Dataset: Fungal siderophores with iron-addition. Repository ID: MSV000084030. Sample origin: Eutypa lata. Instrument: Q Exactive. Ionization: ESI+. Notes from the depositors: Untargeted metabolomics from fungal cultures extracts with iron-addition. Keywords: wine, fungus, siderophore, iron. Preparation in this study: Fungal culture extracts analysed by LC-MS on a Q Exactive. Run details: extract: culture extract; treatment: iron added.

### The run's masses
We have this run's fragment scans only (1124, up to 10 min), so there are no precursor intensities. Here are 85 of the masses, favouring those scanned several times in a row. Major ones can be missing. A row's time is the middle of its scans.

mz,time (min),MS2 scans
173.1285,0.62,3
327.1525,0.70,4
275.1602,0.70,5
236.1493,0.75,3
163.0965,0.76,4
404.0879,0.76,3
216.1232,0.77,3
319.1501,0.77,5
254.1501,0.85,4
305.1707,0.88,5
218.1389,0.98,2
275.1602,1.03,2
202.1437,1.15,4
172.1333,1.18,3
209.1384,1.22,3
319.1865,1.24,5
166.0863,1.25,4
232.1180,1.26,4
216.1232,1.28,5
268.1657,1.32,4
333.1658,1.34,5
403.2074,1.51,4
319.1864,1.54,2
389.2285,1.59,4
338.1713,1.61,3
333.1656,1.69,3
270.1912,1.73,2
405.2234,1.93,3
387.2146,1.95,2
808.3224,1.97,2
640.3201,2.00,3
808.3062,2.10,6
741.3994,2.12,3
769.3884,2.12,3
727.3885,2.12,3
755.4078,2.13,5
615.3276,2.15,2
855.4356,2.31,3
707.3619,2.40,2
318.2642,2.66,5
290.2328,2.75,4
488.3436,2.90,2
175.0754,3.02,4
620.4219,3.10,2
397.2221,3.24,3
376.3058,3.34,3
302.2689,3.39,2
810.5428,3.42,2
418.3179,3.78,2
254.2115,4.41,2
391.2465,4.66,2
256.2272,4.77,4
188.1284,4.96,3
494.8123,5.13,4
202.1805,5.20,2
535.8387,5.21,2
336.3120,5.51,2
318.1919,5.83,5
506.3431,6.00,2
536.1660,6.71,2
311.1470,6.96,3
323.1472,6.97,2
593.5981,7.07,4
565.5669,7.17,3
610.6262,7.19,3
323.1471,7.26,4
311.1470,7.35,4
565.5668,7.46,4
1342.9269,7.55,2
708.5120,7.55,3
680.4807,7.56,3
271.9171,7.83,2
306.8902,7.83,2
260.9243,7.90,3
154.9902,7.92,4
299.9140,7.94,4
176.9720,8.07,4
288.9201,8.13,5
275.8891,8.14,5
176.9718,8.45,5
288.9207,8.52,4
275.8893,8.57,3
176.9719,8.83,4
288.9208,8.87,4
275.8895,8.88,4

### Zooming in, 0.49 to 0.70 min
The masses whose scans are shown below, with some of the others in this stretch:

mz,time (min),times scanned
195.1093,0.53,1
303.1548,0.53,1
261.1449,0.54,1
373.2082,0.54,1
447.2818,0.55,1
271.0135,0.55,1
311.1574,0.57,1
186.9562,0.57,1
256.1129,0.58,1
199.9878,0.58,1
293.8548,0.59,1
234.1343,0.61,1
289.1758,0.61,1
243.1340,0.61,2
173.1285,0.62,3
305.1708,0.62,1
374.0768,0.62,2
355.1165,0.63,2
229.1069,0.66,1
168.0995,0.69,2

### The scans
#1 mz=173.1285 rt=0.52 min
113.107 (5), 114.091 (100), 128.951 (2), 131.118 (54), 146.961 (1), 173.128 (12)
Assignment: Likely N-(4-acetamidobutyl)acetamide, CC(=O)NCCCCNC(C)=O (C8H16N2O2, [M+H]+). (p = 0.77). Class: Carboxylic acids and derivatives.
Peak assignments: 113.107 = C6H13N2+ | 114.091 = C6H12NO+ | 131.118 = C6H15N2O+ | 173.128 = precursor
Structure candidates for C8H16N2O2 [M+H]+, most likely first: N-(4-acetamidobutyl)acetamide, CC(=O)NCCCCNC(C)=O 77% | not listed 23%

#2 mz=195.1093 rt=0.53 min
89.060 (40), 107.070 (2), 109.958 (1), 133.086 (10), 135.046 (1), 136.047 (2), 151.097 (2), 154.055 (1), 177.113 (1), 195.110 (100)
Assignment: Ranked ion formulas (unconfirmed): C5H15N4O4+, score 0.14. Small ions: 133.086 C6H13O3+, 89.060 C4H9O2+.

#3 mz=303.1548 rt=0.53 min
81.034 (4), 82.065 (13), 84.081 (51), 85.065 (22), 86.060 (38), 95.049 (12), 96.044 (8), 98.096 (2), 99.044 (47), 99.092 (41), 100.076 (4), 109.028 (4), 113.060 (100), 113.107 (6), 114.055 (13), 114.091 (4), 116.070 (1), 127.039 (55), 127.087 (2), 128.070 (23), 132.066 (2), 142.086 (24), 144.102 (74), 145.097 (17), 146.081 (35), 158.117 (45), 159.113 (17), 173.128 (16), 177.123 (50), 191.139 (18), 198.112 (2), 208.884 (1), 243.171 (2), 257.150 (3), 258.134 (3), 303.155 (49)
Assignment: Best ion formula, uncertain: C13H23N2O6+. This spectrum alone may not be enough to confirm it. (p = 0.53).
Peak assignments: 81.034 = C5H5O+ | 82.065 = C5H8N+ | 84.081 = C5H10N+ | 85.065 = C5H9O+ | 86.060 = C4H8NO+ | 95.049 = C6H7O+ | 96.044 = C5H6NO+ | 99.044 = C5H7O2+ | 99.092 = C5H11N2+ | 109.028 = C6H5O2+ | 113.060 = C6H9O2+ | 113.107 = C6H13N2+ | 114.055 = C5H8NO2+ | 114.091 = C6H12NO+ | 127.039 = C6H7O3+ | 128.070 = C6H10NO2+ | 142.086 = C7H12NO2+ | 144.102 = C7H14NO2+ | 145.097 = C6H13N2O2+ | 146.081 = C6H12NO3+ | 158.117 = C8H16NO2+ | 159.113 = C7H15N2O2+ | 173.128 = C8H17N2O2+ | 177.123 = C7H17N2O3+ | 191.139 = C8H19N2O3+ | 303.155 = precursor

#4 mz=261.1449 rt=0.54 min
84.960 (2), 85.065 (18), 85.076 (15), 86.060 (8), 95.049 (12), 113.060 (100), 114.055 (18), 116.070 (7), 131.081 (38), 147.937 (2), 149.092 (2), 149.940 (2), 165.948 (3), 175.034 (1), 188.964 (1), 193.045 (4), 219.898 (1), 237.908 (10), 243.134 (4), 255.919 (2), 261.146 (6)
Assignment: Likely CC(=CC(=O)N(O)CCCC(N)C(=O)O)CCO (C11H20N2O5, [M+H]+). (p = 0.72).
Peak assignments: 85.065 = C5H9O+ | 85.076 = C4H9N2+ | 86.060 = C4H8NO+ | 95.049 = C6H7O+ | 113.060 = C6H9O2+ | 114.055 = C5H8NO2+ | 116.070 = C5H10NO2+ | 131.081 = C5H11N2O2+ | 261.146 = precursor
Structure candidates for C11H20N2O5 [M+H]+, most likely first: CC(=CC(=O)N(O)CCCC(N)C(=O)O)CCO 72% | not listed 28%

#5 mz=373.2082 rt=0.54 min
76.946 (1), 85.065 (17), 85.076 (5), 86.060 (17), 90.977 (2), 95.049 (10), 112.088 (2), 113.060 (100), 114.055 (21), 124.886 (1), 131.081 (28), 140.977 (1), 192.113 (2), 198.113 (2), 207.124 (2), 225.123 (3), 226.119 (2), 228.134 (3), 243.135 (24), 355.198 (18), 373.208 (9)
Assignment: Ion C16H29N4O6+, likely [M+H]+ of C16H28N4O6; structure open. (p = 0.90).
Peak assignments: 85.065 = C5H9O+ | 85.076 = C4H9N2+ | 86.060 = C4H8NO+ | 95.049 = C6H7O+ | 113.060 = C6H9O2+ | 114.055 = C5H8NO2+ | 131.081 = C5H11N2O2+ | 355.198 = C16H27N4O5+ | 373.208 = precursor
Structure candidates for C16H28N4O6 [M+H]+, most likely first: CC(=CC(=O)N(O)CCCC(N)C(=O)NC1CCCN(O)C1=O)CCO (in silico) 18% | CC(=CC(=O)N(O)CCCC1NC(=O)C(CCCNO)NC1=O)CCO (in silico) 4% | not listed 78%

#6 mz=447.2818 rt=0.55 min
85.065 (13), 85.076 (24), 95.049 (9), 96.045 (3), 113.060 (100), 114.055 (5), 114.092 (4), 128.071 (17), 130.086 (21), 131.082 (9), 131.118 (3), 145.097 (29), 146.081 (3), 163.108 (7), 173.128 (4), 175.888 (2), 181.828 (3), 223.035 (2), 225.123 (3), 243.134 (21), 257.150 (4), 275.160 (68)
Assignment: Ranked ion formulas (unconfirmed): C20H39N4O7+, score 0.37. Small ions: 163.108 C6H15N2O3+, 145.097 C6H13N2O2+, 131.082 C5H11N2O2+, 130.086 C6H12NO2+, 128.071 C6H10NO2+, 113.060 C6H9O2+, 95.049 C6H7O+, 85.076 C4H9N2+, 85.065 C5H9O+.

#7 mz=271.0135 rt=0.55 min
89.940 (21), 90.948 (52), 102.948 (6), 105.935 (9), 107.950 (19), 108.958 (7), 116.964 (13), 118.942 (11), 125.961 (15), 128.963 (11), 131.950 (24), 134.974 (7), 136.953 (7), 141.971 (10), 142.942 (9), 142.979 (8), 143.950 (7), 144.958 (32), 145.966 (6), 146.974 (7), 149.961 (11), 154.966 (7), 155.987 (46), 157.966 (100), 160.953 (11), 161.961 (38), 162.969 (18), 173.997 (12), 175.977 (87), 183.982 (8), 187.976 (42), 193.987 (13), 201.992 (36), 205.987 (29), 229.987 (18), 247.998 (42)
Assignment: Reads as inorganic or metal-containing ion. (p = 0.80)

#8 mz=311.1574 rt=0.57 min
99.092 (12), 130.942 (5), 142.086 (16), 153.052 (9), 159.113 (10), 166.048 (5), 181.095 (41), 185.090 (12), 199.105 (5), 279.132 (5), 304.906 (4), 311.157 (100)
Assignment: Ion C13H24N2NaO5+, likely [M+Na]+ of C13H24N2O5; structure open. Another ion of the same compound would help confirm this. (p = 0.71).
Peak assignments: 99.092 = C5H11N2+ | 142.086 = C7H12NO2+ | 153.052 = C6H10NaO3+ | 159.113 = C7H15N2O2+ | 166.048 = C6H9NNaO3+ | 181.095 = C7H14N2NaO2+ | 185.090 = C6H14N2NaO3+ | 199.105 = C7H16N2NaO3+ | 279.132 = C12H20N2NaO4+ | 311.157 = precursor

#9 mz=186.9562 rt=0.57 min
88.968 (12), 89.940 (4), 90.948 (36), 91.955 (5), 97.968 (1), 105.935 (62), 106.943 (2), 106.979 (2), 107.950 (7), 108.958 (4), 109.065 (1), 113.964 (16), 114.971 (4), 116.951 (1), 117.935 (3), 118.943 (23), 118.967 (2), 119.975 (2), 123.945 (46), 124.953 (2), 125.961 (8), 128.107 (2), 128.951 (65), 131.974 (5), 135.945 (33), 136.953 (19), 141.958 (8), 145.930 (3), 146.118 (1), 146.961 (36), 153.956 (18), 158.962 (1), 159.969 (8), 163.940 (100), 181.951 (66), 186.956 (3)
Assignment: Reads as inorganic or metal-containing ion. (p = 0.80)

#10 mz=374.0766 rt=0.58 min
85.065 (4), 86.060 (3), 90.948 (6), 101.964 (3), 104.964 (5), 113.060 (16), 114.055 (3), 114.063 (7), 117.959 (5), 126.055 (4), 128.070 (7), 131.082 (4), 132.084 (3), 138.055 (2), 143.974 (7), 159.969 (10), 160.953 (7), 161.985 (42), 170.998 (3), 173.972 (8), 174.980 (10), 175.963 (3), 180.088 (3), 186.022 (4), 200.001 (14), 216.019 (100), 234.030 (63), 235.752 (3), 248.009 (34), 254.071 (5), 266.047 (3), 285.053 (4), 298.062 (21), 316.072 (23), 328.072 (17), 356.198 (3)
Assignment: Reads as iron adduct ion (FeC13H22N2O7+). (p = 0.54)

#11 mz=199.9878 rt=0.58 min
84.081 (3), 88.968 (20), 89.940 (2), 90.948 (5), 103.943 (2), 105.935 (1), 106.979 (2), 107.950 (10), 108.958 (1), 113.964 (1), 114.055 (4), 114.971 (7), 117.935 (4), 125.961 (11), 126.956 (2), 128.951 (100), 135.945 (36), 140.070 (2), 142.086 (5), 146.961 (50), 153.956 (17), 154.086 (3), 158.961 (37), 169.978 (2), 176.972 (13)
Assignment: Reads as inorganic or metal-containing ion. (p = 0.80)

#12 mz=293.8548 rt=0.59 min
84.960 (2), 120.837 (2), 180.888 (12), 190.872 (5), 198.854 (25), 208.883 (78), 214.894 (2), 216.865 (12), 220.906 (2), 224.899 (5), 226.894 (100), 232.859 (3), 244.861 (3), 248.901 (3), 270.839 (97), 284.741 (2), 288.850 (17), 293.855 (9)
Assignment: Reads as inorganic or metal-containing ion. (p = 0.80)

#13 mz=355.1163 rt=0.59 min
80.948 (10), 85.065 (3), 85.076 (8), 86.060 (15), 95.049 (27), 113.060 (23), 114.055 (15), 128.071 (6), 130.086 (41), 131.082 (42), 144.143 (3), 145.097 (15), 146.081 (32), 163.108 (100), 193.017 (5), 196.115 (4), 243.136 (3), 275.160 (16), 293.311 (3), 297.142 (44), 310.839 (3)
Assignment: Mass differences fit SO3 to 275.160. Small ions: 163.108 C6H15N2O3+, 146.081 C6H12NO3+, 145.097 C6H13N2O2+, 131.082 C5H11N2O2+, 130.086 C6H12NO2+, 128.071 C6H10NO2+, 114.055 C5H8NO2+, 113.060 C6H9O2+, 95.049 C6H7O+, 86.060 C4H8NO+, 85.076 C4H9N2+.

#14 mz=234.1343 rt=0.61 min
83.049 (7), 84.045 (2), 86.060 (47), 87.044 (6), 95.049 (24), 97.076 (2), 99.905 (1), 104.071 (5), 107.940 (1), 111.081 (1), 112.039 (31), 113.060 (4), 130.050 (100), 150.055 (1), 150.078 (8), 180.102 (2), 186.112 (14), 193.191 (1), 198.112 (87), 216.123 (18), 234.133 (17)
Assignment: Likely Hopantenic acid, CC(C)(CO)C(O)C(=O)NCCCC(=O)O (C10H19NO5, [M+H]+). (p = 0.76).
Peak assignments: 83.049 = C5H7O+ | 86.060 = C4H8NO+ | 87.044 = C4H7O2+ | 95.049 = C6H7O+ | 104.071 = C4H10NO2+ | 112.039 = C5H6NO2+ | 113.060 = C6H9O2+ | 130.050 = C5H8NO3+ | 186.112 = C9H16NO3+ | 198.112 = C10H16NO3+ | 216.123 = C10H18NO4+ | 234.133 = precursor
Structure candidates for C10H19NO5 [M+H]+, most likely first: Hopantenic acid, CC(C)(CO)C(O)C(=O)NCCCC(=O)O 76% | not listed 24%

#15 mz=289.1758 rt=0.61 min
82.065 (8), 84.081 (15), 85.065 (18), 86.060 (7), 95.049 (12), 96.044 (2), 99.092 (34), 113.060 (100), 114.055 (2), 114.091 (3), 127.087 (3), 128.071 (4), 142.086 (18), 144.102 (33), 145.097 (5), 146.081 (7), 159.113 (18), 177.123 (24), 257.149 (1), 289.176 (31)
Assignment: Ion C13H25N2O5+, likely [M+H]+ of C13H24N2O5; structure open. (p = 0.89).
Peak assignments: 82.065 = C5H8N+ | 84.081 = C5H10N+ | 85.065 = C5H9O+ | 86.060 = C4H8NO+ | 95.049 = C6H7O+ | 99.092 = C5H11N2+ | 113.060 = C6H9O2+ | 142.086 = C7H12NO2+ | 144.102 = C7H14NO2+ | 145.097 = C6H13N2O2+ | 146.081 = C6H12NO3+ | 159.113 = C7H15N2O2+ | 177.123 = C7H17N2O3+ | 289.176 = precursor
Structure candidates for C13H24N2O5 [M+H]+, most likely first: CNC(CCCN(O)C(=O)C=C(C)CCO)C(=O)OC (in silico) 22% | not listed 78%

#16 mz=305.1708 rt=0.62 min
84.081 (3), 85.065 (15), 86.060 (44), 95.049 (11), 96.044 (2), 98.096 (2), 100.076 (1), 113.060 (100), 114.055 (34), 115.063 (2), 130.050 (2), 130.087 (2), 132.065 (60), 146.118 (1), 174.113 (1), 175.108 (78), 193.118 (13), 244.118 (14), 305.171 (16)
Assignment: Best ion formula, uncertain: C13H25N2O6+. (p = 0.55).
Peak assignments: 85.065 = C5H9O+ | 86.060 = C4H8NO+ | 95.049 = C6H7O+ | 113.060 = C6H9O2+ | 114.055 = C5H8NO2+ | 132.065 = C5H10NO3+ | 175.108 = C7H15N2O3+ | 193.118 = C7H17N2O4+ | 244.118 = C11H18NO5+ | 305.171 = precursor
Structure candidates for C13H24N2O6 [M+H]+, most likely first: CC(=CC(=O)N(O)CCCC(C(=O)O)[N+](C)(C)[O-])CCO (in silico) 19% | not listed 81%

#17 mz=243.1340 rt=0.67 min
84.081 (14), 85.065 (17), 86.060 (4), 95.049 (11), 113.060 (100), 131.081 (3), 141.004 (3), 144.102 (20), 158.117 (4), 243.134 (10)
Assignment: Appears at about the same time as scan 4, and the two masses fit one molecule, C11H20N2O5, as [M+H]+ there and [M+H-H2O]+ here. The ion is then C11H19N2O4+.
Peak assignments: 84.081 = C5H10N+ | 85.065 = C5H9O+ | 95.049 = C6H7O+ | 113.060 = C6H9O2+ | 144.102 = C7H14NO2+ | 243.134 = precursor

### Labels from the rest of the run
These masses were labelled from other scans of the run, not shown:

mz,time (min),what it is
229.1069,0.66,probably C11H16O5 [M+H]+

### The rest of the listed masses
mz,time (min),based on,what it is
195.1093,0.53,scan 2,unknown
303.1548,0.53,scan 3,tentatively C13H23N2O6+
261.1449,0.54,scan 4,"likely CC(=CC(=O)N(O)CCCC(N)C(=O)O)CCO, C11H20N2O5 [M+H]+"
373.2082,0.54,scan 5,probably C16H28N4O6 [M+H]+
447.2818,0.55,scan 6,unknown
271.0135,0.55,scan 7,probably an inorganic or metal-containing ion
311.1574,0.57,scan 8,probably C13H24N2O5 [M+Na]+
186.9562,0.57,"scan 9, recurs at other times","probably an inorganic or metal-containing ion (perhaps background, or a peak's tail)"
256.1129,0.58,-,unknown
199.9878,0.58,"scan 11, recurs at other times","probably an inorganic or metal-containing ion (perhaps background, or a peak's tail)"
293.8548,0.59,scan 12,probably an inorganic or metal-containing ion
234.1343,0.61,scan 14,"likely Hopantenic acid, C10H19NO5 [M+H]+"
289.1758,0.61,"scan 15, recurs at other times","probably C13H24N2O5 [M+H]+ (perhaps background, or a peak's tail)"
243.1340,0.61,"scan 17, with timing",probably [M+H-H2O]+ of the molecule that gives 261.1449 (likely CC(=CC(=O)N(O)CCCC(N)C(=O)O)CCO)
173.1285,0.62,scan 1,"likely N-(4-acetamidobutyl)acetamide, C8H16N2O2 [M+H]+"
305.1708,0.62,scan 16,tentatively C13H25N2O6+
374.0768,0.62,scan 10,probably an iron adduct ion
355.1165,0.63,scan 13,unknown
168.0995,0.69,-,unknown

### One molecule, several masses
- At 0.54 min, 2 masses probably come from one molecule, likely CC(=CC(=O)N(O)CCCC(N)C(=O)O)CCO (C11H20N2O5): 261.1449 [M+H]+ and 243.1340 [M+H-H2O]+.